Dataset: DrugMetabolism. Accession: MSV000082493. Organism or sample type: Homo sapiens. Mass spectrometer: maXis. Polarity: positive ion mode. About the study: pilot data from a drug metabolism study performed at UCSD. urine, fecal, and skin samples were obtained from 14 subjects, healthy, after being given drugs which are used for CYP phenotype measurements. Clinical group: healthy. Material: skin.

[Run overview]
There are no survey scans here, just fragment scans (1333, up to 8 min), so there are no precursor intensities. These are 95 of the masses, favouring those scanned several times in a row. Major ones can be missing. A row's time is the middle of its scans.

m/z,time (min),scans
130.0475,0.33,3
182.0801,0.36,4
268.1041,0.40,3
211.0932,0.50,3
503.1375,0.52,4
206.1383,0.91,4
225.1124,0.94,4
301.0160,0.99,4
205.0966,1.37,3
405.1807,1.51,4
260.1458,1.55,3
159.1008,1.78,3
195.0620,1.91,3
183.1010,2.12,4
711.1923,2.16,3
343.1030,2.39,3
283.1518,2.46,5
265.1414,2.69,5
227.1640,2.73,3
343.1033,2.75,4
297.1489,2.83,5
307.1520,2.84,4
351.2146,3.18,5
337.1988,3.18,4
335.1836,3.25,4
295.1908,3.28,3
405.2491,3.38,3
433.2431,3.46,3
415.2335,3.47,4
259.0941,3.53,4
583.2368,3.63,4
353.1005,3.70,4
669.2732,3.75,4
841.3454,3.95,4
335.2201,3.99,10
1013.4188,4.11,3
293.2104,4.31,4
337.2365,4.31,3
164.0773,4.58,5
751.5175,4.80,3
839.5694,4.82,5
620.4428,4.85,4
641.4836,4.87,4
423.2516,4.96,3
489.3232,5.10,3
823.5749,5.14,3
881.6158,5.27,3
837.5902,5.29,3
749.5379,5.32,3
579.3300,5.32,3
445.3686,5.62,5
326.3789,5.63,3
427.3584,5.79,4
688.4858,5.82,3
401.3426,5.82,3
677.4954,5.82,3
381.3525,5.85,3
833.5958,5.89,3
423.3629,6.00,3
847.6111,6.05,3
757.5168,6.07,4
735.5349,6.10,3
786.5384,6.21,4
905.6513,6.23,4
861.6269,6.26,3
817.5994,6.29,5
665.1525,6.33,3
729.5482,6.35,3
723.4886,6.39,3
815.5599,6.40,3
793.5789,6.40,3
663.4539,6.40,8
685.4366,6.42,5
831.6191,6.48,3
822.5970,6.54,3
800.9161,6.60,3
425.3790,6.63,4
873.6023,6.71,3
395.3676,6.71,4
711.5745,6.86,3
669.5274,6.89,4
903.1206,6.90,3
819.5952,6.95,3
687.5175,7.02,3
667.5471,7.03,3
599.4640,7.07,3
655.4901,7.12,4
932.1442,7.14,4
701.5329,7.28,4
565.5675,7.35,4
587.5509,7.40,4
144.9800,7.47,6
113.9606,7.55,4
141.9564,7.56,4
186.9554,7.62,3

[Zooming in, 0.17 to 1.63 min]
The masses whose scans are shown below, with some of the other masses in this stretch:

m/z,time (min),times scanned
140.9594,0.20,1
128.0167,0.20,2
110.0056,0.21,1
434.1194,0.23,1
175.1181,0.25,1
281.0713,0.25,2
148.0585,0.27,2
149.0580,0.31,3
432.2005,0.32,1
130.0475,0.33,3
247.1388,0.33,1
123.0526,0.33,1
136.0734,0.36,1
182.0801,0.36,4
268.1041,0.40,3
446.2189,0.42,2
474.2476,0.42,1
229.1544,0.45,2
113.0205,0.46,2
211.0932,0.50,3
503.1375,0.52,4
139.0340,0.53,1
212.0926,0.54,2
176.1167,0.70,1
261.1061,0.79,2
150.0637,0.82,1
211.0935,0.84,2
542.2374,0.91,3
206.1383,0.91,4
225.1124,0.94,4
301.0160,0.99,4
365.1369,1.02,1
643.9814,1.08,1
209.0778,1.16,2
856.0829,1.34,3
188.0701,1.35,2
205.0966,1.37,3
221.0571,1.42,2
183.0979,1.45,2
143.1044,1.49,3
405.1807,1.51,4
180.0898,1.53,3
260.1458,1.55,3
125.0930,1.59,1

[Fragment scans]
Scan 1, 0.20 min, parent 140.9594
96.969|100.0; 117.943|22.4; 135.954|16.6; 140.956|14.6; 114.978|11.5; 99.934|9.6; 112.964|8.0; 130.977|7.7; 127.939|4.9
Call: Likely inorganic or metal-containing ion. (p = 0.80)

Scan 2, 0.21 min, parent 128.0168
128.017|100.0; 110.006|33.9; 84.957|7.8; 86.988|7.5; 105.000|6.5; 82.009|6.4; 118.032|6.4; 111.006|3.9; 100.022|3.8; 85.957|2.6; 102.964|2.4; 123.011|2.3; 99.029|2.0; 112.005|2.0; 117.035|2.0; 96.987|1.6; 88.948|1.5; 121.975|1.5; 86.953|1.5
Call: Tentatively Pyrithione, On1ccccc1=S (C5H5NOS, [M+H]+). (p = 0.65).
Ranked candidates for C5H5NOS [M+H]+: Pyrithione, On1ccccc1=S (0.65) | other (0.35)
Fragment ions: 128.017 precursor | 110.006 C5H4NS+ (loss of H2O) | 100.022 C4H6NS+ (loss of CO) | 86.988 C3H3OS+ (loss of C2H3N)

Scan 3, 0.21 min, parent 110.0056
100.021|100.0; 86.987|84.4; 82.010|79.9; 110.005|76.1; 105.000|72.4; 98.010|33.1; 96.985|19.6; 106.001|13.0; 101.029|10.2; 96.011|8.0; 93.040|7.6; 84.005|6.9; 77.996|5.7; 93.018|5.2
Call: Appears at about the same time as scan 2, and the two masses fit one molecule, C5H5NOS, as [M+H]+ there and [M+H-H2O]+ here. The ion is then C5H4NS+.

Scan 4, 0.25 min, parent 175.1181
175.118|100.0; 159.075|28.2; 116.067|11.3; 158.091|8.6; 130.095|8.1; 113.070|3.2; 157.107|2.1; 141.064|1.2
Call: The ion is C6H15N4O2+. (p = 0.99). Class: Carboxylic acids and derivatives.
Fragment ions: 175.118 precursor | 158.091 C6H12N3O2+ (loss of NH3) | 157.107 C6H13N4O+ (loss of H2O) | 130.095 C5H12N3O+ (loss of CH3NO) | 113.070 C5H9N2O+ (loss of CH6N2O)

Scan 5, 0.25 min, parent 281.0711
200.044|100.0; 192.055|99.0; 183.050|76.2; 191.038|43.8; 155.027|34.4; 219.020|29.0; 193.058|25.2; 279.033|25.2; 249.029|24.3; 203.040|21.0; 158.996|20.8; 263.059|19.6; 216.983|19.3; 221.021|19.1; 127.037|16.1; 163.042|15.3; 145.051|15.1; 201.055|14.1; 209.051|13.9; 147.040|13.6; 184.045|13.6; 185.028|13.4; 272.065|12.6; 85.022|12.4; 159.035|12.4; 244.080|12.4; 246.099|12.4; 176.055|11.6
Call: Probably not a sample metabolite as such: calcium adduct ion, CaC12H17O5+. (p = 0.55)

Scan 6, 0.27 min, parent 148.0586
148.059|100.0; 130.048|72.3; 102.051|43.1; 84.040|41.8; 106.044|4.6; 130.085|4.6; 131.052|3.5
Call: Ion formula probably C5H10NO4+. This scan alone may not settle the call.

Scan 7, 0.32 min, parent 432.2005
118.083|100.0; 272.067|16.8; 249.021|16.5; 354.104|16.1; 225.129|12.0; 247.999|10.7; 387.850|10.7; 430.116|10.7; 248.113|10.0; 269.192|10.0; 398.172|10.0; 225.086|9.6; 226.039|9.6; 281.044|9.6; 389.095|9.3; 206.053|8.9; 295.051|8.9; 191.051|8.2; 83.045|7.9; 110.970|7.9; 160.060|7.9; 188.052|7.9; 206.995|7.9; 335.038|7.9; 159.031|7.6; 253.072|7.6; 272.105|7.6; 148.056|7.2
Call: Ion formula probably C23H30NO7+. This scan alone may not settle the call.

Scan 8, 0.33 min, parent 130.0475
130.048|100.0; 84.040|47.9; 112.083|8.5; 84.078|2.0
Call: The ion is C3H9NNaO3+. This scan alone may not settle the call. (p = 0.94).
Fragment ions: 130.048 precursor | 84.040 C2H7NNaO+ (loss of CH2O2)

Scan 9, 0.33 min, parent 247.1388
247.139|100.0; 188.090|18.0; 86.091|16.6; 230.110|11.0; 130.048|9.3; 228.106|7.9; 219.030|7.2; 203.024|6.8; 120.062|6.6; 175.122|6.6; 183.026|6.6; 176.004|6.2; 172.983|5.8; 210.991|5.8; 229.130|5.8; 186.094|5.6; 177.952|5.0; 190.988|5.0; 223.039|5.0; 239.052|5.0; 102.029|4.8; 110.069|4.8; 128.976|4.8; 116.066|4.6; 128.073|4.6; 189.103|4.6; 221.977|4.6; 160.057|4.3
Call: Ion formula probably C9H19N4O4+. This scan alone may not settle the call.

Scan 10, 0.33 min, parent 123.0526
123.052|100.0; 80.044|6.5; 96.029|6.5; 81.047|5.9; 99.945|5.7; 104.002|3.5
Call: Ion formula probably CH7N4O3+. This scan alone may not settle the call.

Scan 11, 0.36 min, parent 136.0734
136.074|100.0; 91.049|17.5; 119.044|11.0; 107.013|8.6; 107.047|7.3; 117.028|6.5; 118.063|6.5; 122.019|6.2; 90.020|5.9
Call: Ion formula probably C6H11NNaO+. This scan alone may not settle the call.

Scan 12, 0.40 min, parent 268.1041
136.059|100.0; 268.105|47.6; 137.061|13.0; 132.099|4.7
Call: Ion formula probably C10H14N5O4+. (p = 0.81).
Fragment ions: 268.105 precursor | 136.059 C4H10NO4+

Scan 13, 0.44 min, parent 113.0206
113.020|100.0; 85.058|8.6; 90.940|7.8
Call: Likely inorganic or metal-containing ion. This scan alone may not settle the call. (p = 0.65)

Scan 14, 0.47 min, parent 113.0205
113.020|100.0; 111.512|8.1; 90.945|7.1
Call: Likely inorganic or metal-containing ion. This scan alone may not settle the call. (p = 0.75)

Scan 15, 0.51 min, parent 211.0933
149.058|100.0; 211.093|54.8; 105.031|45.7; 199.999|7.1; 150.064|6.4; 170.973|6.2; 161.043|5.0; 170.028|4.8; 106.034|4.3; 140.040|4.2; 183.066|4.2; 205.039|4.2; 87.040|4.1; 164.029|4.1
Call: Ion formula probably C9H16NaO4+. This scan alone may not settle the call. (p = 0.80).
Fragment ions: 211.093 precursor | 105.031 C5H6NaO+

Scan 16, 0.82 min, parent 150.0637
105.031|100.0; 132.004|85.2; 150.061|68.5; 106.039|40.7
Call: Ion formula probably C5H9N3NaO+.

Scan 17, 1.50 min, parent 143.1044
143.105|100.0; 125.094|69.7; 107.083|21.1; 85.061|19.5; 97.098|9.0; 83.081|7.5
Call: Ion formula probably C6H16NaO2+. Another ion of the same compound would help confirm this. (p = 0.85).
Fragment ions: 143.105 precursor | 125.094 C6H14NaO+ (loss of H2O)

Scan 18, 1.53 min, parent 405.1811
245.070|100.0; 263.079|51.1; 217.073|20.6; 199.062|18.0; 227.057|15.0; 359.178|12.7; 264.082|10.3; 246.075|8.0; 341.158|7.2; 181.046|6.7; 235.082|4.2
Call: Ion formula probably C24H25N2O4+. This scan alone may not settle the call. (p = 0.73).
Fragment ions: 263.079 C16H11N2O2+ | 245.070 C16H9N2O+ | 217.073 C15H9N2+

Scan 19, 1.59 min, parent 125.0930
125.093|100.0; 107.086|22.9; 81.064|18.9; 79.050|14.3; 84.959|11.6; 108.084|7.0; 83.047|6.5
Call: Ion formula probably C6H14NaO+. This scan alone may not settle the call.

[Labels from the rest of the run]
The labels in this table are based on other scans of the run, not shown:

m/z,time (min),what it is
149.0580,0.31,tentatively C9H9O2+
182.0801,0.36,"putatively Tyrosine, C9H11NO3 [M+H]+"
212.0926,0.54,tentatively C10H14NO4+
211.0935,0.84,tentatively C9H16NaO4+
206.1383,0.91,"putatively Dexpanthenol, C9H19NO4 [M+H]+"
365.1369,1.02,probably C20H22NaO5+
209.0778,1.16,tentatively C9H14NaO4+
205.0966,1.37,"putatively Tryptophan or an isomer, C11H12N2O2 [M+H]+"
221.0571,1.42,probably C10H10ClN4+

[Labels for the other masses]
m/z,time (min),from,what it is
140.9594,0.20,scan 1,probably an inorganic or metal-containing ion
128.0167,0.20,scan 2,"tentatively Pyrithione, C5H5NOS [M+H]+"
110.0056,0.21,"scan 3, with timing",probably [M+H-H2O]+ of the molecule that gives 128.0167 (tentatively Pyrithione)
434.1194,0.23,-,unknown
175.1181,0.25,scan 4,C6H15N4O2+
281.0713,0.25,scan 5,probably a calcium adduct ion
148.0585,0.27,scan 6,tentatively C5H10NO4+
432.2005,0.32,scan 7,tentatively C23H30NO7+
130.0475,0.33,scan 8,probably C3H9NNaO3+
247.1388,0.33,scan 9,tentatively C9H19N4O4+
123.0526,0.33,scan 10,tentatively CH7N4O3+
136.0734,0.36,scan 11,tentatively C6H11NNaO+
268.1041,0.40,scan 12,tentatively C10H14N5O4+
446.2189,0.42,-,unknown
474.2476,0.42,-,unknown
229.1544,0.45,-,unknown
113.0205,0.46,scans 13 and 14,probably an inorganic or metal-containing ion
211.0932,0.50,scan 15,tentatively C9H16NaO4+
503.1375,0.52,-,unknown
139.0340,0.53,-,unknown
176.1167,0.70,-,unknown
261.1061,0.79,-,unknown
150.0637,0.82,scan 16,tentatively C5H9N3NaO+
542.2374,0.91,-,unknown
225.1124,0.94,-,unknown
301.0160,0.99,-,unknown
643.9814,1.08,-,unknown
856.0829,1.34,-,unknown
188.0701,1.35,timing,probably [M+H-NH3]+ of the molecule that gives 205.0966 (putatively Tryptophan or an isomer)
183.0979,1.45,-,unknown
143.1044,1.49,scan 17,tentatively C6H16NaO2+
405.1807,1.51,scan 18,tentatively C24H25N2O4+
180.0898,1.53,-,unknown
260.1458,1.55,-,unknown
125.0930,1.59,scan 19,tentatively C6H14NaO+

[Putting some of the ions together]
- At 0.20 min, 2 masses probably come from one molecule, tentatively Pyrithione (C5H5NOS): 128.0167 [M+H]+ and 110.0056 [M+H-H2O]+.
- At 1.37 min, 2 masses probably come from one molecule, putatively Tryptophan or an isomer (C11H12N2O2): 205.0966 [M+H]+ and 188.0701 [M+H-NH3]+.